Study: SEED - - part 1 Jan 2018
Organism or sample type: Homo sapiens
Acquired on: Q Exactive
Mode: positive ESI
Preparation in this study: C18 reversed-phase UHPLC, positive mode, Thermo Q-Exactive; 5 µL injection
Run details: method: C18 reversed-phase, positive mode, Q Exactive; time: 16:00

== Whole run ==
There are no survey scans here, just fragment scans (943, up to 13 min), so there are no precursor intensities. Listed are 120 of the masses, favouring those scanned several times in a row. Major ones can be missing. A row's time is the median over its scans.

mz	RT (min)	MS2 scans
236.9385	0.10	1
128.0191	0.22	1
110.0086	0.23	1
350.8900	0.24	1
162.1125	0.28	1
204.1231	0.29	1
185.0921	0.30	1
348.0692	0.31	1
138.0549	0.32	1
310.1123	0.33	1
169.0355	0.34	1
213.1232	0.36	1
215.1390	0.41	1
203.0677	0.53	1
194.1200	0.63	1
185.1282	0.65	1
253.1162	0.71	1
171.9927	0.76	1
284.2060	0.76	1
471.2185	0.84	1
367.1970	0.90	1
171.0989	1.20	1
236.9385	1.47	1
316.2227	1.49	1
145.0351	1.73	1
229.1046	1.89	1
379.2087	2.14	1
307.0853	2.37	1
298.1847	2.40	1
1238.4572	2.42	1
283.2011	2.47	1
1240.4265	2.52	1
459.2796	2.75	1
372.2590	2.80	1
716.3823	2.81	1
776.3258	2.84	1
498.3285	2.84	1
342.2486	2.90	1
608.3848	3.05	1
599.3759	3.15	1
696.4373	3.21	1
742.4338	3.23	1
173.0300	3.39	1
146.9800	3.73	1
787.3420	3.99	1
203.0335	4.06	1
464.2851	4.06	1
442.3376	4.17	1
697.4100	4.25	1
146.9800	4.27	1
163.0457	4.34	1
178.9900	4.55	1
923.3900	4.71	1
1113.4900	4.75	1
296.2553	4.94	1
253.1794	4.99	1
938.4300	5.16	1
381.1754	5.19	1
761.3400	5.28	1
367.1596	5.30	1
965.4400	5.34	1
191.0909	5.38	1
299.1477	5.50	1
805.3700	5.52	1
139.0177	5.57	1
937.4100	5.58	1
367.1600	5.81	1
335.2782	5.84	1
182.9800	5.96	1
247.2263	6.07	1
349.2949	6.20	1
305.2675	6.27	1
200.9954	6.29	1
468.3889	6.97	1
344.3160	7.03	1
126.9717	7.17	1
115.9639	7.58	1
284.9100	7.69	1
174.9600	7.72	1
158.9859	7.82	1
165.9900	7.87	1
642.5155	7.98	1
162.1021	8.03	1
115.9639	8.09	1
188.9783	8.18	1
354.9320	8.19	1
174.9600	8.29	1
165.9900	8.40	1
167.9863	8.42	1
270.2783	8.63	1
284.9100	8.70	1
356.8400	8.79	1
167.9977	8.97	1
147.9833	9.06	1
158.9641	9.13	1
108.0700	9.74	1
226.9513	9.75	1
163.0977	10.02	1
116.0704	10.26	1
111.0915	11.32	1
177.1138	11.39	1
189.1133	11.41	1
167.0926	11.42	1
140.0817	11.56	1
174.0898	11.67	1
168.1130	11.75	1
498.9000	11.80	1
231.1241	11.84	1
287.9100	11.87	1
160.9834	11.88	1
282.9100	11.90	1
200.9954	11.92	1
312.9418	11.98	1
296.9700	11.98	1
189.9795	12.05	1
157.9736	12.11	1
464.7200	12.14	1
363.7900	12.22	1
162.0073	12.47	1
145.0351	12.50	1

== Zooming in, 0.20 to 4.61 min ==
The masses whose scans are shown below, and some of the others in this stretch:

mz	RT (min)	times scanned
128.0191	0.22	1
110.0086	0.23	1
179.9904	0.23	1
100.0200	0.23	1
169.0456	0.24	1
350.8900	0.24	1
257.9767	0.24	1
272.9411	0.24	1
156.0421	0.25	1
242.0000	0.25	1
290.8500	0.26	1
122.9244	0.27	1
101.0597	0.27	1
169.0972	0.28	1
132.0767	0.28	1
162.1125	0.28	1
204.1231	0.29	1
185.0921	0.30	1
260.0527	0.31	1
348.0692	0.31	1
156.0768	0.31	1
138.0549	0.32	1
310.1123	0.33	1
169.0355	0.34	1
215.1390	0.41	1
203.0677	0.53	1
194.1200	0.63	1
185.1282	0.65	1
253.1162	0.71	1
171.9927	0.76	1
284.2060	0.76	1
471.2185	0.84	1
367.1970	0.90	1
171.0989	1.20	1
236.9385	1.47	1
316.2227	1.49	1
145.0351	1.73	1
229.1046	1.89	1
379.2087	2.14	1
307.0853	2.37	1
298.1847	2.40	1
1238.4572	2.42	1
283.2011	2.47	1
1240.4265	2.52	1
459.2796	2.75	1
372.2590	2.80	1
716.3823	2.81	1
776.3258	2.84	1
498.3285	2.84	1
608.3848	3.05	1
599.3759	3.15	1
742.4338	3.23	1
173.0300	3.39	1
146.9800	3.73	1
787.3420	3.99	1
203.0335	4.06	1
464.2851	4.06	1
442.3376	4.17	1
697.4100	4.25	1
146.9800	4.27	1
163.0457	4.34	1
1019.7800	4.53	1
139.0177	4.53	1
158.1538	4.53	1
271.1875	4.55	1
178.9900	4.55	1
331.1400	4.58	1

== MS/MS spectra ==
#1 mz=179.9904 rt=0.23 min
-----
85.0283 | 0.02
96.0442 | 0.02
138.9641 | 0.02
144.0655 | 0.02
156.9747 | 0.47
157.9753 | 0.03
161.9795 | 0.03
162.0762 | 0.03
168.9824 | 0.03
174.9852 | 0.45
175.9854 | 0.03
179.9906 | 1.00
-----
Likely inorganic or metal-containing ion.

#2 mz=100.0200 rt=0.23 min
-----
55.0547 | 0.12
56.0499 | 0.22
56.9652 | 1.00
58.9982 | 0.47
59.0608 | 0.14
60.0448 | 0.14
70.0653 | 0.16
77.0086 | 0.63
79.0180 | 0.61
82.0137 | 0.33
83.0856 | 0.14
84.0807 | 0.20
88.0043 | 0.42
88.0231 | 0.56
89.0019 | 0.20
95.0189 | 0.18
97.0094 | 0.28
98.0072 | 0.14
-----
No annotation.

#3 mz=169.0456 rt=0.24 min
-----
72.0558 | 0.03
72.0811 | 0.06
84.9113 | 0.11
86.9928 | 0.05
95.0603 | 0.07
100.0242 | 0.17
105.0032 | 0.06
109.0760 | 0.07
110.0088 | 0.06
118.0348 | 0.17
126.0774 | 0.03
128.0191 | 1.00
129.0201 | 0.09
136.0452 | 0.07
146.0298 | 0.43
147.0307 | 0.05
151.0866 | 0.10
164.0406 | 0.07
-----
Likely magnesium adduct ion: MgC5H9N2O3+.

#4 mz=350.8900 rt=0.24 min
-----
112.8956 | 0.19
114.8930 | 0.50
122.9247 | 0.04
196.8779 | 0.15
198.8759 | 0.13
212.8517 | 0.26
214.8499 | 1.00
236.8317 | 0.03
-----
Likely inorganic or metal-containing ion.

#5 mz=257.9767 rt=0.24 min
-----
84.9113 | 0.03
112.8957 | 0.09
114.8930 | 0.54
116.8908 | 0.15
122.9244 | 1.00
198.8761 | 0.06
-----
Likely inorganic or metal-containing ion.

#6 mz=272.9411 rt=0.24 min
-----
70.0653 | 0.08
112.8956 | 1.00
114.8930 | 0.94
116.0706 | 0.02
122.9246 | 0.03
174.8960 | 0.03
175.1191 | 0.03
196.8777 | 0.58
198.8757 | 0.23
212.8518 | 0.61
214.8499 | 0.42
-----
Likely inorganic or metal-containing ion.

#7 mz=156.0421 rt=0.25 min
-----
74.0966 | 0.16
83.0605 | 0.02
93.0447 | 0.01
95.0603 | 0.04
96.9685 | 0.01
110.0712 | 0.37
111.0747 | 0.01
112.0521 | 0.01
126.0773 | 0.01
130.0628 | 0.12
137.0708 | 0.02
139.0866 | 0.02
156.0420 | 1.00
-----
Unknown.

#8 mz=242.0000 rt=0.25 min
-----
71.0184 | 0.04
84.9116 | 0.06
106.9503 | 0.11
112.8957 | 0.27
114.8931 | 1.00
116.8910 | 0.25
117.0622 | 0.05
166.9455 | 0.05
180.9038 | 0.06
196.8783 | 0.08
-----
Likely inorganic or metal-containing ion.

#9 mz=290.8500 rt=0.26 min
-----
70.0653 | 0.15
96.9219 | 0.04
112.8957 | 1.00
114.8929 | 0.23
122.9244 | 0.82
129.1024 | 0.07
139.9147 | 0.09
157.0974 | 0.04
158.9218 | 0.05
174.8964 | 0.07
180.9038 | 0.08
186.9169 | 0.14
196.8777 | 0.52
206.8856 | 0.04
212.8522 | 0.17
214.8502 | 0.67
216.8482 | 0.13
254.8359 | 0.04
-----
Likely inorganic or metal-containing ion.

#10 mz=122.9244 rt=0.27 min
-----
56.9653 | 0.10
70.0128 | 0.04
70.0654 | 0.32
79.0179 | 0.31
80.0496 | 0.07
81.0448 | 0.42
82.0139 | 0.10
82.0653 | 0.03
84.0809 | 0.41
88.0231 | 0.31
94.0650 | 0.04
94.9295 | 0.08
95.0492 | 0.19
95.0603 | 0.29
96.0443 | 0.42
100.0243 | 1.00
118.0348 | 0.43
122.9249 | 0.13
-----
Not annotated.

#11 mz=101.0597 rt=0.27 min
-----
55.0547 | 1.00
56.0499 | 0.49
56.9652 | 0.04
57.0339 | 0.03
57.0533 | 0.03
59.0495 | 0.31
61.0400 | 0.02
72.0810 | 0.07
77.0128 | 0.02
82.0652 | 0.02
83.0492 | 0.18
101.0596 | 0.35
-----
Likely formula C5H8O2 ([M+H]+, ion C5H9O2+).
Peak assignments: 101.0596 precursor | 83.0492 C5H7O+ (H2O lost) | 59.0495 C3H7O+ (C2H2O lost) | 55.0547 C4H7+ (CH2O2 lost)
Possible structures for C5H8O2 [M+H]+ (probability): 49% 5-valerolactone, O=C1CCCCO1 | 5% 4-pentenoic acid, C=CCCC(=O)O | 5% Gamma-Valerolactone, CC1CCC(=O)O1 | 3% Glutaraldehyde, O=CCCCC=O | 38% none of these

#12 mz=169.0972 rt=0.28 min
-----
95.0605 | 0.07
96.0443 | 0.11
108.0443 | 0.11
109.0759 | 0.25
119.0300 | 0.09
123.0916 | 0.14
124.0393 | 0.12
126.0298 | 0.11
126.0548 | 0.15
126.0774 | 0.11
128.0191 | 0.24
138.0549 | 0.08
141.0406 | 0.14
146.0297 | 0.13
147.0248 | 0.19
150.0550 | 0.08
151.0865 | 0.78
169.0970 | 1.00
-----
The ion is C8H13N2O2+.
Peak assignments: 169.0970 precursor | 151.0865 C8H11N2O+ (H2O lost) | 138.0549 C7H8NO2+ (CH5N lost) | 126.0548 C6H8NO2+ (C2H5N lost) | 124.0393 C6H6NO2+ (C2H7N lost) | 123.0916 C7H11N2+ (CH2O2 lost) | 109.0759 C6H9N2+ (C2H4O2 lost) | 108.0443 C6H6NO+ (C2H7NO lost) | 96.0443 C5H6NO+ (C3H7NO lost) | 95.0605 C5H7N2+ (C3H6O2 lost)

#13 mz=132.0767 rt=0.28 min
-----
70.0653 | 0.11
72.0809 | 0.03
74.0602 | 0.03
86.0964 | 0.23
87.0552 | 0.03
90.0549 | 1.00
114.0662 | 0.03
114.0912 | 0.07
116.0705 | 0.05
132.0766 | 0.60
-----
Likely Creatine, CN(CC(=O)O)C(=N)N (C4H9N3O2, [M+H]+). Class: Carboxylic acids and derivatives.
Peak assignments: 132.0766 precursor | 90.0549 C3H8NO2+ (CH2N2 lost)
Possible structures for C4H9N3O2 [M+H]+ (probability): 89% Creatine, CN(CC(=O)O)C(=N)N | 11% none of these

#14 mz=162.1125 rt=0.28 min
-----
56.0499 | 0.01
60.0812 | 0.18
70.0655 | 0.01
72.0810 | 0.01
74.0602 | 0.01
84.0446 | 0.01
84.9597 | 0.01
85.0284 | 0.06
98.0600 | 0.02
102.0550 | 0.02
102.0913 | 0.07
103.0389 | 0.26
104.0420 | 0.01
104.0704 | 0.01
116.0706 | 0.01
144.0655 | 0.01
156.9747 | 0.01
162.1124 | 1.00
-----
The ion is C7H16NO3+.
Peak assignments: 162.1124 precursor | 103.0389 C4H7O3+ (C3H9N lost) | 102.0913 C5H12NO+ (C2H4O2 lost) | 102.0550 C4H8NO2+ (C3H8O lost) | 98.0600 C5H8NO+ | 85.0284 C4H5O2+ | 74.0602 C3H8NO+ (C4H8O2 lost) | 60.0812 C3H10N+

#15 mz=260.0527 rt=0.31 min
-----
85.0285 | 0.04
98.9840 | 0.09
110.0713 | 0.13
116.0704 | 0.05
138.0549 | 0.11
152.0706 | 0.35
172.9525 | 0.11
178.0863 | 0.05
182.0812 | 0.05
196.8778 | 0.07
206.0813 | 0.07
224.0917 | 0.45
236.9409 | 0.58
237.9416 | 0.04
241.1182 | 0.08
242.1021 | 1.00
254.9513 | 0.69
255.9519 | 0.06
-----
Best ion formula, uncertain: C6H15NO8P+. A better scan would help confirm this. Some main peaks are unassigned, so the spectrum may be mixed.

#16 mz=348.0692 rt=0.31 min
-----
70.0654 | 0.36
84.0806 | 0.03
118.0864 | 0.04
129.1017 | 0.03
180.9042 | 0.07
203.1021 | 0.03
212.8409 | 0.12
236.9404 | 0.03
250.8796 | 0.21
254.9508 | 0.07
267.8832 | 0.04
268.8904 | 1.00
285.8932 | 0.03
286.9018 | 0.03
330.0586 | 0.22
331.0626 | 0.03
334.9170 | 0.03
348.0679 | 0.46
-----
Best ion formula, uncertain: C11H19KNO9+. Another ion of the same compound would help confirm this. Some main peaks are unassigned, so the spectrum may be mixed.

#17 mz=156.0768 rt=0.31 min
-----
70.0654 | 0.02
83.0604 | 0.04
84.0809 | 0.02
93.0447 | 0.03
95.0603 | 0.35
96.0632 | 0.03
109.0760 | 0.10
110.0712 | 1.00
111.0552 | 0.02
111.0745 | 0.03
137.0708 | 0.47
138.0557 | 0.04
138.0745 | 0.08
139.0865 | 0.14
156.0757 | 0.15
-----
Likely histidine, NC(Cc1c[nH]cn1)C(=O)O (C6H9N3O2, [M+H]+). Class: Carboxylic acids and derivatives.
Peak assignments: 156.0757 precursor | 110.0712 C5H8N3+ histidine immonium | 95.0603 C5H7N2+ (CH3NO2 lost) | 83.0604 C4H7N2+ from *Cc1c[nH]cn1
Possible structures for C6H9N3O2 [M+H]+ (probability): 83% histidine, NC(Cc1c[nH]cn1)C(=O)O | 17% none of these

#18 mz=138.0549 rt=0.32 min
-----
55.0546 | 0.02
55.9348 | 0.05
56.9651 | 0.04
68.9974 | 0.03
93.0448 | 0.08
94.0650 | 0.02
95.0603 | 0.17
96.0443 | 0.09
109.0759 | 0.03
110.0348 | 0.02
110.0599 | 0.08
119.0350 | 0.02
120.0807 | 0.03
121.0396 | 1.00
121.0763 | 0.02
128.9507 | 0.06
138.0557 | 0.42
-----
Best ion formula, uncertain: C7H8NO2+.

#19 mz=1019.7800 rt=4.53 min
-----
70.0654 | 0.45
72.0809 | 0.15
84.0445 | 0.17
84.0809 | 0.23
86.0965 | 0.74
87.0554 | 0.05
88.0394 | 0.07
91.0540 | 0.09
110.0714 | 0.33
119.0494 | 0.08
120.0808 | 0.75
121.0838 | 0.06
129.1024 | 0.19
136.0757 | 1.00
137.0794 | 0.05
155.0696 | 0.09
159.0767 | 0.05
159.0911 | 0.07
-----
Small ions: 159.0911 C10H11N2+, 129.1024 C6H13N2O+, 120.0808 C8H10N+, 91.0540 C7H7+, 88.0394 C3H6NO2+, 87.0554 C3H7N2O+, 86.0965 C5H12N+, 84.0809 C5H10N+, 84.0445 C4H6NO+, 72.0809 C4H10N+, 70.0654 C4H8N+.

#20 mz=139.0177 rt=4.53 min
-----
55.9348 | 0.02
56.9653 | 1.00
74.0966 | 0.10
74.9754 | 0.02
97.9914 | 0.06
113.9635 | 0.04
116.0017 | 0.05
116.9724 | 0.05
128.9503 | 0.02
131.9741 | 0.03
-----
Likely inorganic or metal-containing ion.

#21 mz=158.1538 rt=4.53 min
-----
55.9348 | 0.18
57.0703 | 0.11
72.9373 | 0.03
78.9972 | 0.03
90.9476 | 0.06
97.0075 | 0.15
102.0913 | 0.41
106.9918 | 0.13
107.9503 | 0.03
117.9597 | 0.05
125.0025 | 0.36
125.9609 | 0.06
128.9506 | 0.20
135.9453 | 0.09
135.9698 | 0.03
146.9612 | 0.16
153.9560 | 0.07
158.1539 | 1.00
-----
Likely formula C9H19NO ([M+H]+, ion C9H20NO+).

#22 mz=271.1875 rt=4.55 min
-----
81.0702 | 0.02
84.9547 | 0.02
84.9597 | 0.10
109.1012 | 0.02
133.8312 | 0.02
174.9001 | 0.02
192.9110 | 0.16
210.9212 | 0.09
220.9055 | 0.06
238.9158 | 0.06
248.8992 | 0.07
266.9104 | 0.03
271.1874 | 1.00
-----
Likely inorganic or metal-containing ion.

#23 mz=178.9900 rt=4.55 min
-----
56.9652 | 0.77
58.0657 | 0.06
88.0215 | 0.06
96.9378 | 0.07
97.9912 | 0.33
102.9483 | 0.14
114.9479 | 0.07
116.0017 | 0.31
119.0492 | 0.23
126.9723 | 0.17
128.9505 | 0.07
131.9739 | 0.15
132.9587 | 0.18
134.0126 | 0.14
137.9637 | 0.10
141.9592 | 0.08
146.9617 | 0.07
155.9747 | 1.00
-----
Likely inorganic or metal-containing ion.

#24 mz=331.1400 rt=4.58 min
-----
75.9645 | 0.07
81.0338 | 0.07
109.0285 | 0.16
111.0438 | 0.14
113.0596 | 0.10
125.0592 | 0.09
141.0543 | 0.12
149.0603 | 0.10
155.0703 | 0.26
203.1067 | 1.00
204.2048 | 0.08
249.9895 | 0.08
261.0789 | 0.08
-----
Best ion formula, uncertain: C15H23O8+.
Peak assignments: 203.1067 C13H15O2+ | 155.0703 C8H11O3+ | 149.0603 C9H9O2+ | 141.0543 C7H9O3+ | 125.0592 C7H9O2+ | 113.0596 C6H9O2+ | 111.0438 C6H7O2+ | 109.0285 C6H5O2+ | 81.0338 C5H5O+

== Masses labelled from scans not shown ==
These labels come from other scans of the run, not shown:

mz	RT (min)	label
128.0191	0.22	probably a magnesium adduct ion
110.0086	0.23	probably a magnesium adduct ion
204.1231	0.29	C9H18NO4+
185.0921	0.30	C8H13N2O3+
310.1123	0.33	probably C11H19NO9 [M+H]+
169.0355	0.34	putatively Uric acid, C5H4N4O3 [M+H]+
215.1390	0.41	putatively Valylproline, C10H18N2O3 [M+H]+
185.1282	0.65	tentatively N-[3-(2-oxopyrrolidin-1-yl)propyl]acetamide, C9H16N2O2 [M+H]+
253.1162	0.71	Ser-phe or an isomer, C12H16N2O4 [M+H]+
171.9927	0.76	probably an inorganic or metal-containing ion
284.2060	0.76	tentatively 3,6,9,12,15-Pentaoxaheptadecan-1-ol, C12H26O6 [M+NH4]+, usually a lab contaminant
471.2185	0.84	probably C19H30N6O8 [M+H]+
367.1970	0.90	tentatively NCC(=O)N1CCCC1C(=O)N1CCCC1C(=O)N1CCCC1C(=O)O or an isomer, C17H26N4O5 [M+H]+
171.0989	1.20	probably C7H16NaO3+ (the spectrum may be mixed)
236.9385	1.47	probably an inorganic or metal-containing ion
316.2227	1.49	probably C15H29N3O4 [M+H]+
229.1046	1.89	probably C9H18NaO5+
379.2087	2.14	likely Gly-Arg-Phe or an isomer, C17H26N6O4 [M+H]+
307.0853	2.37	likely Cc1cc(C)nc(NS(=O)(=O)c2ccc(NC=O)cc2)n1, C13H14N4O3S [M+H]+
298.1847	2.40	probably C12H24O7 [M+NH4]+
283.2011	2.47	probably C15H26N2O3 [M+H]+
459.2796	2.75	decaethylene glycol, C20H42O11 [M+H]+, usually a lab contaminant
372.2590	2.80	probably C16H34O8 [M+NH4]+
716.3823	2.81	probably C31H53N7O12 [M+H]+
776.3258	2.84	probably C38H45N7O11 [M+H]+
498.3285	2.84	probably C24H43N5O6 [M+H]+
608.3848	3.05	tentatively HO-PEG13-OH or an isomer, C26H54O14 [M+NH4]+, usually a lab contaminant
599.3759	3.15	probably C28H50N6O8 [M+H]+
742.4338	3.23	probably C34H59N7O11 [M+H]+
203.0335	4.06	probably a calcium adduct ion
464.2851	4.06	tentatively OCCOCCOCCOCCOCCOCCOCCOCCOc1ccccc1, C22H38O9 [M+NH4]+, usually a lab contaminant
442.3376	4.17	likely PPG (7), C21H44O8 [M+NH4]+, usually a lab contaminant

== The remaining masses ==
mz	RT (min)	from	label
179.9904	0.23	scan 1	probably an inorganic or metal-containing ion
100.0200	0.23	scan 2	unknown
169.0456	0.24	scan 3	probably a magnesium adduct ion
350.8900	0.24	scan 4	probably an inorganic or metal-containing ion
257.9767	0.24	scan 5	probably an inorganic or metal-containing ion
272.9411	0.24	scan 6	probably an inorganic or metal-containing ion
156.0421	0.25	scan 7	unknown
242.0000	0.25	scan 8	probably an inorganic or metal-containing ion
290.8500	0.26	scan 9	probably an inorganic or metal-containing ion
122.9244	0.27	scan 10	unknown
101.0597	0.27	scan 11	probably C5H8O2 [M+H]+
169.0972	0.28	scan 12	C8H13N2O2+
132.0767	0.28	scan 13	likely Creatine, C4H9N3O2 [M+H]+
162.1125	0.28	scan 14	C7H16NO3+
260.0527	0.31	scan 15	tentatively C6H15NO8P+ (the spectrum may be mixed)
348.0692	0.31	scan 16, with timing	probably [M+K]+ of the molecule that gives 310.1123 (C11H19NO9)
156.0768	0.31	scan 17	likely histidine, C6H9N3O2 [M+H]+
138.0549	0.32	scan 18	tentatively C7H8NO2+
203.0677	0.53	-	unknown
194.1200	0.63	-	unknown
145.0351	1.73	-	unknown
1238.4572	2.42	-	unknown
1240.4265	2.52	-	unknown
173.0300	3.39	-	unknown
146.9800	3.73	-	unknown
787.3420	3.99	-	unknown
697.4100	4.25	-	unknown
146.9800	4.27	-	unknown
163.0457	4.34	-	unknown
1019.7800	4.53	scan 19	unknown
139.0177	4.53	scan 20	probably an inorganic or metal-containing ion
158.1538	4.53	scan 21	probably C9H19NO [M+H]+
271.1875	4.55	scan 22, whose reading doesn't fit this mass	unknown
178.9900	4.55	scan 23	probably an inorganic or metal-containing ion
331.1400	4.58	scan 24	tentatively C15H23O8+

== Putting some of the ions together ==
- At 0.33 min, 2 masses probably come from one molecule, C11H19NO9: 310.1123 [M+H]+ and 348.0692 [M+K]+.